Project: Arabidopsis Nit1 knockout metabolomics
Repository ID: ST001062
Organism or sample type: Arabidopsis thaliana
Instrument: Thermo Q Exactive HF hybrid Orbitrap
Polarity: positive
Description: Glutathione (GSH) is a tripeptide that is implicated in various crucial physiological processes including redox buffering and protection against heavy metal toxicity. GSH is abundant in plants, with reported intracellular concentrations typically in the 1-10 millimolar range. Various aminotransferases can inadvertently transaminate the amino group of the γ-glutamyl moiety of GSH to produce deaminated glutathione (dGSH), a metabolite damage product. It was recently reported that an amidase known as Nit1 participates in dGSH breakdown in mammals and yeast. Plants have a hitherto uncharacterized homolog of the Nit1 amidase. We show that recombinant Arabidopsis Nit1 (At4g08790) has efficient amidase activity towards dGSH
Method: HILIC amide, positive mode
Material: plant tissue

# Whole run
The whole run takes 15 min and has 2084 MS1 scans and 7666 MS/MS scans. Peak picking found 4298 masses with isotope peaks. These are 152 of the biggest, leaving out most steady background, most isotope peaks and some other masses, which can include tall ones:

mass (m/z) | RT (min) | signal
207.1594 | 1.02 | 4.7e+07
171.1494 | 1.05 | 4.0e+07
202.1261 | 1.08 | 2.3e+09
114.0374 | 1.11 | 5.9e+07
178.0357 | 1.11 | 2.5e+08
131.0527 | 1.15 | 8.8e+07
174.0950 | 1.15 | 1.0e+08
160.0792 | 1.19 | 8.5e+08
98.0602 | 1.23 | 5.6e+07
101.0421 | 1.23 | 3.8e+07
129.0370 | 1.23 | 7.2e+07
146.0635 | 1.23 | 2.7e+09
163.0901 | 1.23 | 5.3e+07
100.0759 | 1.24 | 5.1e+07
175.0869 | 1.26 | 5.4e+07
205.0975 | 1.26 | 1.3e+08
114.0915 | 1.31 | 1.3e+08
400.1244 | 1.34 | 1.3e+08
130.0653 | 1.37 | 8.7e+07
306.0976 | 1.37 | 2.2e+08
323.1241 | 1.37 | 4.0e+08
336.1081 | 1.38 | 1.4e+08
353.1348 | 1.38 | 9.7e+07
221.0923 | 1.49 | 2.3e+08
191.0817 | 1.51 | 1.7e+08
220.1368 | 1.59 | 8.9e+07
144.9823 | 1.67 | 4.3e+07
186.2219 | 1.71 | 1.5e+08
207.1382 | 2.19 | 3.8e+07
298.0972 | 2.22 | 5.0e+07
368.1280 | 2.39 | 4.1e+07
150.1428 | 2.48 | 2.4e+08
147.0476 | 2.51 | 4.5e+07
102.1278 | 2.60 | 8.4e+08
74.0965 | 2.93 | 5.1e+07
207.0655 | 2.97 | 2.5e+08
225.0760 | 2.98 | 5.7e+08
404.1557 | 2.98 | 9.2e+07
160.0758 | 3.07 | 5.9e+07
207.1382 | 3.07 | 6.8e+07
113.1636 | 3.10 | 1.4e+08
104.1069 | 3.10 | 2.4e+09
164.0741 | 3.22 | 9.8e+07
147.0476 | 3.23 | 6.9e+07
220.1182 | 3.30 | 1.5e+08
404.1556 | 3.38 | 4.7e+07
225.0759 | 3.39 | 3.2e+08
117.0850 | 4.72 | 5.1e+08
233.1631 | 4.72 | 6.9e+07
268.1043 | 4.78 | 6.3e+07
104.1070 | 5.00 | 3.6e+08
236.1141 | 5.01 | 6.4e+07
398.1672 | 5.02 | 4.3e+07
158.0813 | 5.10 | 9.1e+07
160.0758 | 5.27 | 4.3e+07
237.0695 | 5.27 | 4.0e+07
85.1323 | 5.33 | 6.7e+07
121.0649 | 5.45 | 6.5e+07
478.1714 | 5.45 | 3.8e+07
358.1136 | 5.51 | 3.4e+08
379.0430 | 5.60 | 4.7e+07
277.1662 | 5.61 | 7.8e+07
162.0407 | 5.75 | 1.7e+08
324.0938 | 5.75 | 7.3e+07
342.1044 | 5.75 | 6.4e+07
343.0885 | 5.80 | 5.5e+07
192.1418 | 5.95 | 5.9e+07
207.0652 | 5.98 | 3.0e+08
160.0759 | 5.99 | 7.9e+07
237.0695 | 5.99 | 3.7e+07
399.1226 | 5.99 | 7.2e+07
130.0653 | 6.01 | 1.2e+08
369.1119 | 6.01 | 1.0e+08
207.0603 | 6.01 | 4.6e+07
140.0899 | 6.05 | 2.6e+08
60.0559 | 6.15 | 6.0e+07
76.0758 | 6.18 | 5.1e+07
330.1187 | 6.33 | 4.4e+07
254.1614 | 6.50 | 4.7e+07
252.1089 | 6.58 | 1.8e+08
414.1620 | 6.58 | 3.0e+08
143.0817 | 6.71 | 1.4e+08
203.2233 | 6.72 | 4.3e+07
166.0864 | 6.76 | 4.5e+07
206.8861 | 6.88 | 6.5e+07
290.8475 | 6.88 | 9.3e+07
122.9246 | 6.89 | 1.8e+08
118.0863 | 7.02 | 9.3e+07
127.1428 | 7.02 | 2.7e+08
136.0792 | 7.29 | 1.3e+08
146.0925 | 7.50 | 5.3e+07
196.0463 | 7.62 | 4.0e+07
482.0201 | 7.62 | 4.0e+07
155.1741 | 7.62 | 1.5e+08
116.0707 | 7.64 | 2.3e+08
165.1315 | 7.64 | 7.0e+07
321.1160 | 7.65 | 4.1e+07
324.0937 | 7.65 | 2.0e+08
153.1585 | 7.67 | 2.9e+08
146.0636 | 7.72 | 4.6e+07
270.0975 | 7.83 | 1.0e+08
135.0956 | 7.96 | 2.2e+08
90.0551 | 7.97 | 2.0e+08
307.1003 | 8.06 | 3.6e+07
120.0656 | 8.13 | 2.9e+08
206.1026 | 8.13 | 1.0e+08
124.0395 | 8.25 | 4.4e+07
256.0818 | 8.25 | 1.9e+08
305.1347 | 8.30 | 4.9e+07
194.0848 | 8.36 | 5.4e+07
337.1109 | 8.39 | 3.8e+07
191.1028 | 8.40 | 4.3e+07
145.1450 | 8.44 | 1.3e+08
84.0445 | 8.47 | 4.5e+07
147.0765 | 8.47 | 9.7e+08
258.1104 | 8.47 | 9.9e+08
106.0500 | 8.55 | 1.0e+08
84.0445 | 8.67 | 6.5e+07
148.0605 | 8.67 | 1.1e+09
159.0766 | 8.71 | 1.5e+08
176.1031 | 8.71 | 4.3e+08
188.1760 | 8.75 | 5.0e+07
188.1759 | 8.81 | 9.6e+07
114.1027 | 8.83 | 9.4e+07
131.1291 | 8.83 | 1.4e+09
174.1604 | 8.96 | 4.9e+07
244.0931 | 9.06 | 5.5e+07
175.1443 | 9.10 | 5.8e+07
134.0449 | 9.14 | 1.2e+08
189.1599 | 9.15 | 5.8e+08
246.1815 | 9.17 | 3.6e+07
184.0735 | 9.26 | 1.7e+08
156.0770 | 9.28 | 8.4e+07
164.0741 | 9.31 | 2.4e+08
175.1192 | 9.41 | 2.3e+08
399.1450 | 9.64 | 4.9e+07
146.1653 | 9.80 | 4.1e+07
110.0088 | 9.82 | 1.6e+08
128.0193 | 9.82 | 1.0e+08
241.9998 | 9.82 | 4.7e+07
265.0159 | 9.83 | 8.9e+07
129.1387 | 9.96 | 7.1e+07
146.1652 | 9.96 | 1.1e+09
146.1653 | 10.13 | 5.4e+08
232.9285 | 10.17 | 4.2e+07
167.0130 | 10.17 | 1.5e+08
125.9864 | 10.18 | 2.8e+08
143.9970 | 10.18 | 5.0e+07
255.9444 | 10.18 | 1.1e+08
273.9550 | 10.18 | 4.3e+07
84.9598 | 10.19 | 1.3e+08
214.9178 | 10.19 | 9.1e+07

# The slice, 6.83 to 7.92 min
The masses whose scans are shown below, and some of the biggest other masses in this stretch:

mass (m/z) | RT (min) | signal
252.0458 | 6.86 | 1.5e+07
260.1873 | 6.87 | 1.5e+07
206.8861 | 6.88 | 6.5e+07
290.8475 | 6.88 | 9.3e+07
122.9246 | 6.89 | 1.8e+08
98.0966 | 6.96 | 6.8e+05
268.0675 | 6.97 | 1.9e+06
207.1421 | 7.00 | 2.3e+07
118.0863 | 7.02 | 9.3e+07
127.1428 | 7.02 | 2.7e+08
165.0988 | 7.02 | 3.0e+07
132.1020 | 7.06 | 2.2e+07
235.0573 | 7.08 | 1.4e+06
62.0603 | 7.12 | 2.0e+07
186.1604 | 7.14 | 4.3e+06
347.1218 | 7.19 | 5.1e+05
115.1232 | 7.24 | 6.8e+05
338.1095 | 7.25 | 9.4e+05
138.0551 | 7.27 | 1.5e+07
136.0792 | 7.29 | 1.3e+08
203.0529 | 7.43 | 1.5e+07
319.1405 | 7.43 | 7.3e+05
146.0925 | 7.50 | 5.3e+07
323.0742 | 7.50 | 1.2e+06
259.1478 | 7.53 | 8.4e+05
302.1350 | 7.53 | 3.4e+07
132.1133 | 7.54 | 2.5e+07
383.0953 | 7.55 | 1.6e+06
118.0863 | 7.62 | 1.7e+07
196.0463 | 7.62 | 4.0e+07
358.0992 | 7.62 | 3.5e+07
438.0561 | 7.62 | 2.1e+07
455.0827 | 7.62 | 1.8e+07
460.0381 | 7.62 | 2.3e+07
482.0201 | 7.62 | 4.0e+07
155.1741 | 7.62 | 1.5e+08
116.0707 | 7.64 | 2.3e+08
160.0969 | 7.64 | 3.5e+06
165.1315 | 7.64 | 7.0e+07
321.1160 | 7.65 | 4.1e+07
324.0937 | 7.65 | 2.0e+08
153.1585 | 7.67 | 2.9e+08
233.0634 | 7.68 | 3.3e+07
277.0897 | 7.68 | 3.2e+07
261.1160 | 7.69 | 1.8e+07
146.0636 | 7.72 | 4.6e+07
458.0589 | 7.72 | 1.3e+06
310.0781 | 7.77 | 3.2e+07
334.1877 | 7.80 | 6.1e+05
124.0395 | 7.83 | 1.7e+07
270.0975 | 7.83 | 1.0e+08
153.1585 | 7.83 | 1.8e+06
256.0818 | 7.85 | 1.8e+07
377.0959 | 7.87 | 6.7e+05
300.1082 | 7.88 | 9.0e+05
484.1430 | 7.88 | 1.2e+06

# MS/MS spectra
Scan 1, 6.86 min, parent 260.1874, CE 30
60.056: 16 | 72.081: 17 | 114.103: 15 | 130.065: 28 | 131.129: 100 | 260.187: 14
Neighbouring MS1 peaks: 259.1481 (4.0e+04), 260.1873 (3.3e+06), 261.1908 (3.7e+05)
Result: Ion C14H22N5+, likely [M+H]+ of C14H21N5; structure open. Likely class: Indoles and derivatives.
Assigned peaks: m/z 72.081 C4H10N+; m/z 114.103 C5H12N3+; m/z 130.065 C9H8N+; m/z 131.129 C5H15N4+; m/z 260.187 C14H22N5+ (precursor)
Possible structures for C14H21N5 [M+H]+ (probability): N=C(N)NCCCCNCc1c[nH]c2ccccc12, p=46%; N=C(NCCCCN)NCc1c[nH]c2ccccc12, p=8%; N=C(N)N(CCCCN)Cc1c[nH]c2ccccc12 (in silico), p=3%; not listed, p=43%

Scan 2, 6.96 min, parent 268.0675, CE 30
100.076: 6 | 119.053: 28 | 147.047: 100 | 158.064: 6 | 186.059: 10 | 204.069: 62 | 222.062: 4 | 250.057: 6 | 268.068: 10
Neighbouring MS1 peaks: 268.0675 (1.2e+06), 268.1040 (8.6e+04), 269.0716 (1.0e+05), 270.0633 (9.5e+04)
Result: Ion C9H18NO4S2+, likely [M+H]+ of C9H17NO4S2; structure open. Likely class: Carboxylic acids and derivatives.
Assigned peaks: m/z 100.076 C5H10NO+; m/z 119.053 C5H11OS+; m/z 147.047 C6H11O2S+; m/z 158.064 C7H12NOS+; m/z 186.059 C8H12NO2S+; m/z 204.069 C8H14NO3S+ (CH4OS lost); m/z 222.062 C8H16NO2S2+ (CH2O2 lost); m/z 250.057 C9H16NO3S2+ (H2O lost); m/z 268.068 C9H18NO4S2+ (precursor)

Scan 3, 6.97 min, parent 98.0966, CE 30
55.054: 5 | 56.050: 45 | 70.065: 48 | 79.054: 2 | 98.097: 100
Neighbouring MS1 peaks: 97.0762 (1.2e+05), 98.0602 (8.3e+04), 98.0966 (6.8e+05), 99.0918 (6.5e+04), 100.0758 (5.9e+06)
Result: The ion is C6H12N+.
Assigned peaks: m/z 55.054 C4H7+ (C2H5N lost); m/z 56.050 C3H6N+ (C3H6 lost); m/z 70.065 C4H8N+ (C2H4 lost); m/z 98.097 C6H12N+ (precursor)

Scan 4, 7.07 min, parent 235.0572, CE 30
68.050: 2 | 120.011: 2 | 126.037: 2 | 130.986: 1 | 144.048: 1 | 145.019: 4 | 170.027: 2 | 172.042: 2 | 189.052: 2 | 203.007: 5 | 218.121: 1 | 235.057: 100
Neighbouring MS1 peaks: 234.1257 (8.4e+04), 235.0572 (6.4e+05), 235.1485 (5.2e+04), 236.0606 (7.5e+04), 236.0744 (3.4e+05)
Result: Ion C8H15N2O2S2+; neutral C8H14N2O2S2, RDBE 3; structure open.
Assigned peaks: m/z 68.050 C4H6N+; m/z 120.011 C3H6NO2S+; m/z 126.037 C6H8NS+; m/z 144.048 C6H10NOS+ (C2H5NOS lost); m/z 170.027 C7H8NO2S+; m/z 172.042 C7H10NO2S+ (CH5NS lost); m/z 189.052 C7H13N2S2+ (CH2O2 lost); m/z 203.007 C7H9NO2S2+•; m/z 235.057 C8H15N2O2S2+ (precursor)

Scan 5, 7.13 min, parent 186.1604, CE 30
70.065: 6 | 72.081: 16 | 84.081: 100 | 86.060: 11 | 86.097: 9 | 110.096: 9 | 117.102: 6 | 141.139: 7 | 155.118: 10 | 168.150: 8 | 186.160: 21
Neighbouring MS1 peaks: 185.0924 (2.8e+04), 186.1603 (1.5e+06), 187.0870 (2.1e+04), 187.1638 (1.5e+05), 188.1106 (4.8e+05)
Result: The ion is C9H20N3O+. Likely class: Carboxylic acids and derivatives.
Assigned peaks: m/z 70.065 C4H8N+; m/z 72.081 C4H10N+; m/z 84.081 C5H10N+; m/z 86.060 C4H8NO+; m/z 86.097 C5H12N+; m/z 110.096 C7H12N+ (C2H8N2O lost); m/z 117.102 C5H13N2O+ (C4H7N lost); m/z 141.139 C8H17N2+ (CH3NO lost); m/z 155.118 C8H15N2O+ (CH5N lost); m/z 168.150 C9H18N3+ (H2O lost); m/z 186.160 C9H20N3O+ (precursor)

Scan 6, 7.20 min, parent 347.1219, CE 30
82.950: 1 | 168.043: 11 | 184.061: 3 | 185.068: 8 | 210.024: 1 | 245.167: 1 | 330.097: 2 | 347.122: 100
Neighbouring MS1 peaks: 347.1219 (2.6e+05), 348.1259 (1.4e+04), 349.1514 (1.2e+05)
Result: The ion is C15H20N2NaO6+. This ion alone may not settle the call.
Assigned peaks: m/z 168.043 C9H7NNaO+; m/z 184.061 C8H10NO4+; m/z 185.068 C9H10N2NaO+; m/z 347.122 C15H20N2NaO6+ (precursor)

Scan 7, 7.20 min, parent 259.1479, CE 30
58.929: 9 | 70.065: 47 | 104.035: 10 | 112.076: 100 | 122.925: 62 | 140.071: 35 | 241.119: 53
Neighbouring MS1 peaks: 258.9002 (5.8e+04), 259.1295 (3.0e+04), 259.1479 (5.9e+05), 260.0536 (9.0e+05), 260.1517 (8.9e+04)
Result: The ion is C12H23N2O2S+. This ion alone may not settle the call.
Assigned peaks: m/z 70.065 C4H8N+; m/z 112.076 C6H10NO+; m/z 140.071 C7H10NO2+

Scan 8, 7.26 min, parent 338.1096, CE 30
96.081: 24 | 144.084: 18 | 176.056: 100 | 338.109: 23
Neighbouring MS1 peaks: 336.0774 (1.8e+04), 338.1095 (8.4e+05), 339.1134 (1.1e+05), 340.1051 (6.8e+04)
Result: The ion is C13H24NO5S2+. Likely class: Organooxygen compounds.
Assigned peaks: m/z 96.081 C6H10N+; m/z 144.084 C7H14NS+; m/z 176.056 C7H14NS2+; m/z 338.109 C13H24NO5S2+ (precursor)

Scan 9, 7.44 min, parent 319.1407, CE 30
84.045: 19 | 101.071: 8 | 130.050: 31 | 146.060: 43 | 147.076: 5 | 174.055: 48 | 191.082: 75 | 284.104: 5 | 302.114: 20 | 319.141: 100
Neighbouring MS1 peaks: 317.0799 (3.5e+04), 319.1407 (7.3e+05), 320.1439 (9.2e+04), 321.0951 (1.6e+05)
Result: The ion is C15H19N4O4+. Likely class: Carboxylic acids and derivatives.
Assigned peaks: m/z 84.045 C4H6NO+; m/z 101.071 C4H9N2O+; m/z 130.050 C5H8NO3+; m/z 146.060 C9H8NO+; m/z 147.076 C5H11N2O3+; m/z 174.055 C10H8NO2+; m/z 191.082 C10H11N2O2+; m/z 284.104 C15H14N3O3+ (H2O + NH3 lost); m/z 302.114 C15H16N3O4+ (NH3 lost); m/z 319.141 C15H19N4O4+ (precursor)

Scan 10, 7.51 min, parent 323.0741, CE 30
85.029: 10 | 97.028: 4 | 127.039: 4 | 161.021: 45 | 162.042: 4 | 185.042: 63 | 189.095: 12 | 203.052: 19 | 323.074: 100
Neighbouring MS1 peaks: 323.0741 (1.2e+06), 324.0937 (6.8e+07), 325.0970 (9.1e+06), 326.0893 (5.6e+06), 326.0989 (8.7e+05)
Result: Ion C13H16NaO8+, likely [M+Na]+ of C13H16O8; structure open. Likely class: Organooxygen compounds.
Assigned peaks: m/z 85.029 C4H5O2+; m/z 97.028 C5H5O2+; m/z 127.039 C6H7O3+; m/z 161.021 C7H6NaO3+; m/z 185.042 C6H10NaO5+; m/z 203.052 C6H12NaO6+; m/z 323.074 C13H16NaO8+ (precursor)
Possible structures for C13H16O8 [M+Na]+ (probability): Benzoic acid + 1O, O-Hex, O=C(O)c1ccccc1OC1OC(CO)C(O)C(O)C1O, p=10%; glucosyl salicylate, O=C(OC1OC(CO)C(O)C(O)C1O)c1ccccc1O, p=7%; not listed, p=83%

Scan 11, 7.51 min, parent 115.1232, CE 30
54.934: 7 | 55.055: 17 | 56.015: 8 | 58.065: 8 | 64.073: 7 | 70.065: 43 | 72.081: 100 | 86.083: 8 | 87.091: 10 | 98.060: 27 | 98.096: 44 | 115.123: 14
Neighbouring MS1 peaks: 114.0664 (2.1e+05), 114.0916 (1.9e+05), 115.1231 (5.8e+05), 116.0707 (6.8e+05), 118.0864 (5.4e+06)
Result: The ion is C6H15N2+.
Assigned peaks: m/z 55.055 C4H7+ (C2H8N2 lost); m/z 58.065 C3H8N+ (C3H7N lost); m/z 70.065 C4H8N+ (C2H7N lost); m/z 72.081 C4H10N+ (C2H5N lost); m/z 87.091 C4H11N2+ (C2H4 lost); m/z 98.096 C6H12N+ (NH3 lost); m/z 115.123 C6H15N2+ (precursor)

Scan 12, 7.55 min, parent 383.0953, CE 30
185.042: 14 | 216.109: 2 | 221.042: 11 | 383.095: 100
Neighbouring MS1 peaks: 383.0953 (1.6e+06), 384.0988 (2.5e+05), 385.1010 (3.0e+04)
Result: The ion is C15H20NaO10+.
Assigned peaks: m/z 185.042 C6H10NaO5+; m/z 221.042 C9H10NaO5+; m/z 383.095 C15H20NaO10+ (precursor)
Possible structures for C15H20O10 [M+Na]+ (probability): Benzoic acid + 1O, 2MeO, O-Hex, COc1cc(C(=O)OC2OC(CO)C(O)C(O)C2O)cc(OC)c1O, p=14%; COc1cc(C(=O)OC2OC(CO)C(O)C(O)C2O)cc(O)c1OC, p=7%; Glucosyringic acid, COc1cc(C(=O)O)cc(OC)c1OC1OC(CO)C(O)C(O)C1O, p=7%; not listed, p=72%

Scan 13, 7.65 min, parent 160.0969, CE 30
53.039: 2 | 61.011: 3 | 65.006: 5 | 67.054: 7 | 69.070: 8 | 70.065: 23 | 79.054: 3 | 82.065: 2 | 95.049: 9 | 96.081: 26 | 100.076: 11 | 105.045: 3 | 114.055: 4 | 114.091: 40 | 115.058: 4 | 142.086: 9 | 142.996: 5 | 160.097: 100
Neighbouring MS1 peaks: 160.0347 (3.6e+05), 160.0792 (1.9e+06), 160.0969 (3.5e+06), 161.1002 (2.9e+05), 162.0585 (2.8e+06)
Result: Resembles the [M+H]+ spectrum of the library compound (CC(NC(C(=O)O)C(C)O)C(=O)O, m/z 192.0866); the precursor differs by -O2. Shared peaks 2, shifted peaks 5. That gives C7H13NO3 ([M+H]+). The formula is firmer than the structure.
Assigned peaks: m/z 70.065 C4H8N+ (C3H6O3 lost); m/z 82.065 C5H8N+ (C2H6O3 lost); m/z 96.081 C6H10N+ (CH2O2 + H2O lost); m/z 100.076 C5H10NO+ (C2H4O2 lost); m/z 114.091 C6H12NO+ (CH2O2 lost); m/z 142.086 C7H12NO2+ (H2O lost); m/z 160.097 C7H14NO3+ (precursor)

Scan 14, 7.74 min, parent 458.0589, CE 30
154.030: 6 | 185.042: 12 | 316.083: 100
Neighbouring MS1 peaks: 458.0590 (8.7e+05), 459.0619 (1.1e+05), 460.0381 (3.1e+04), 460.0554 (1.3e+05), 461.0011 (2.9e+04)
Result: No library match. Ranked ion formulas (unconfirmed): C12H21NNaO14S+ 0.43.

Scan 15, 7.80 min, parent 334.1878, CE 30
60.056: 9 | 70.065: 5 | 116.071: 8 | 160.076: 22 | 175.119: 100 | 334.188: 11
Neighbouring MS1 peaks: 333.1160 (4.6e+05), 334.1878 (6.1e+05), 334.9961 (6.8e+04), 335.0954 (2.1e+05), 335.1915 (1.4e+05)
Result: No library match. No formula scored well. By mass alone: 116.071 C5H10NO2+, 70.065 C4H8N+.

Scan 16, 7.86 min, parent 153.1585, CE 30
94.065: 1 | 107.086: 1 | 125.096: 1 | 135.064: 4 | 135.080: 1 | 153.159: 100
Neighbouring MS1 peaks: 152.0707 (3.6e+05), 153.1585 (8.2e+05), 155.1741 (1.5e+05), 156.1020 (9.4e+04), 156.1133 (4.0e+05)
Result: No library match. No formula scored well.

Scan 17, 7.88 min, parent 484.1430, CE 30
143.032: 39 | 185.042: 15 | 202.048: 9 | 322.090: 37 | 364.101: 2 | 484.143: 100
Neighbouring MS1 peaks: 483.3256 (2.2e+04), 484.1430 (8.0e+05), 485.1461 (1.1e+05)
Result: Ion C19H27NNaO12+, likely [M+Na]+ of C19H27NO12; structure open.
Assigned peaks: m/z 143.032 C4H8NaO4+; m/z 185.042 C6H10NaO5+; m/z 202.048 C9H9NNaO3+; m/z 322.090 C13H17NNaO7+; m/z 364.101 C15H19NNaO8+; m/z 484.143 C19H27NNaO12+ (precursor)

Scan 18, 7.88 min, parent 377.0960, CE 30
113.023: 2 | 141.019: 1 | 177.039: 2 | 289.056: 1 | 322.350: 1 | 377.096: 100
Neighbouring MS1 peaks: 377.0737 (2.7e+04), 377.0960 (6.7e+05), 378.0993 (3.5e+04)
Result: Ion C15H18N2NaO8+, likely [M+Na]+ of C15H18N2O8; structure open. This ion alone may not settle the call.
Assigned peaks: m/z 113.023 C5H5O3+; m/z 141.019 C6H5O4+; m/z 177.039 C6H9O6+; m/z 289.056 C12H12NNaO6+•; m/z 377.096 C15H18N2NaO8+ (precursor)

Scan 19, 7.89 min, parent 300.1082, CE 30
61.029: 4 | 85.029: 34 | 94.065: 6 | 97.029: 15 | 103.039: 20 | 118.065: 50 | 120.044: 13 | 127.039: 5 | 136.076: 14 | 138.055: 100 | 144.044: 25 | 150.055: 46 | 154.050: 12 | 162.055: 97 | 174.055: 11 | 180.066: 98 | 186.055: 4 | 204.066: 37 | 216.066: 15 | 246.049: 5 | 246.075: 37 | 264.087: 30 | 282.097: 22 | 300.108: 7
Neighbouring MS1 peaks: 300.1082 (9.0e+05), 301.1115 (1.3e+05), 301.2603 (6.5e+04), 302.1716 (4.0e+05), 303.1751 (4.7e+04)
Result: [M+H]+ of C13H17NO7. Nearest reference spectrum N-(4-carboxyphenyl)hexopyranosylamine, O=C(O)c1ccc(NC2OC(CO)C(O)C(O)C2O)cc1; the fit is partial, so an isomer is as likely. (Benzene and substituted derivatives).
Assigned peaks: m/z 85.029 C4H5O2+; m/z 118.065 C8H8N+; m/z 120.044 C7H6NO+; m/z 138.055 C7H8NO2+; m/z 144.044 C9H6NO+; m/z 150.055 C8H8NO2+; m/z 162.055 C9H8NO2+; m/z 180.066 C9H10NO3+; m/z 204.066 C11H10NO3+; m/z 300.108 C13H18NO7+ (precursor)

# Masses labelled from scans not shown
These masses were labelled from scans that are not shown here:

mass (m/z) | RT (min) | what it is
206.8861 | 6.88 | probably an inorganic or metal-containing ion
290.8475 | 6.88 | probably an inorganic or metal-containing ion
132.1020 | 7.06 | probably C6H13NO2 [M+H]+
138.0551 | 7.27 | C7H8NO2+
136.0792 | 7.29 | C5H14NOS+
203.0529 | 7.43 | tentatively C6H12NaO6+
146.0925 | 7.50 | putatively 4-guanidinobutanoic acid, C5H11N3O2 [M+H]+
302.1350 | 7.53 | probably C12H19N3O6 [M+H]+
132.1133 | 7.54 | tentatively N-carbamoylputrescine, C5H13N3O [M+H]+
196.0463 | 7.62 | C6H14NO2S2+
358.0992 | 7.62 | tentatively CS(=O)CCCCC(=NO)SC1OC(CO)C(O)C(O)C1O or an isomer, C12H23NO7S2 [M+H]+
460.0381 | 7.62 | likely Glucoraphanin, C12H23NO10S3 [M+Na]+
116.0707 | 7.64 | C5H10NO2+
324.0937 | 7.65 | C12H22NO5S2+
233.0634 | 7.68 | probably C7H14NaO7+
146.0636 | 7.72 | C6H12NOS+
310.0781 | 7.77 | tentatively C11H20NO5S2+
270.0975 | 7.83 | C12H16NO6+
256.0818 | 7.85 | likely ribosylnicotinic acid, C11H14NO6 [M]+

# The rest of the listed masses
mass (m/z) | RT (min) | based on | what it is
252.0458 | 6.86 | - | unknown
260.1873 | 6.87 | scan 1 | probably C14H21N5 [M+H]+
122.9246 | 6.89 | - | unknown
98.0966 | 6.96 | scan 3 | C6H12N+
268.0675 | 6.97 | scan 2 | probably C9H17NO4S2 [M+H]+
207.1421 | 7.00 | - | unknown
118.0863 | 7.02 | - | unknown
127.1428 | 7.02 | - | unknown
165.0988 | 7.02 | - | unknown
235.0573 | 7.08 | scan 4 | C8H15N2O2S2+
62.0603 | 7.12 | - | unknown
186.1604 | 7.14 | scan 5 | C9H20N3O+
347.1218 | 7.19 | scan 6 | probably C15H20N2NaO6+
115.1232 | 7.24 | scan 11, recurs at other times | C6H15N2+ (perhaps background, or a peak's tail)
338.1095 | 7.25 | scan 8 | C13H24NO5S2+
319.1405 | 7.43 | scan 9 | C15H19N4O4+
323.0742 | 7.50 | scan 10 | probably C13H16O8 [M+Na]+
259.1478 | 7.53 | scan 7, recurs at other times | probably C12H23N2O2S+ (perhaps background, or a peak's tail)
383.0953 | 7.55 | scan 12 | C15H20NaO10+
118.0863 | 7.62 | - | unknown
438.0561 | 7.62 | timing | probably [M+H]+ of the molecule that gives 460.0381 (likely Glucoraphanin)
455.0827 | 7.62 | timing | probably [M+NH4]+ of the molecule that gives 460.0381 (likely Glucoraphanin)
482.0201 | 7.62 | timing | probably [M+2Na-H]+ of the molecule that gives 460.0381 (likely Glucoraphanin)
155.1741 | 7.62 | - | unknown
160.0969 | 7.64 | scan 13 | probably C7H13NO3 [M+H]+
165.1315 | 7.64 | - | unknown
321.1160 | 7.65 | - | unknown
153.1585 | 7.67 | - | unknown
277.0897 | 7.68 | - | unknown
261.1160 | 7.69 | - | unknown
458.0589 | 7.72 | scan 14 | unknown
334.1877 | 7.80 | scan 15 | unknown
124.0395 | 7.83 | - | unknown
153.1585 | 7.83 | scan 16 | unknown
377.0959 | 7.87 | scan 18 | probably C15H18N2O8 [M+Na]+
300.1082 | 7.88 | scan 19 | tentatively N-(4-carboxyphenyl)hexopyranosylamine or an isomer, C13H17NO7 [M+H]+
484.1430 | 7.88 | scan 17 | probably C19H27NO12 [M+Na]+

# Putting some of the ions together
- At 7.62 min, 4 masses probably come from one molecule, likely Glucoraphanin (C12H23NO10S3): 460.0381 [M+Na]+, 438.0561 [M+H]+, 455.0827 [M+NH4]+ and 482.0201 [M+2Na-H]+.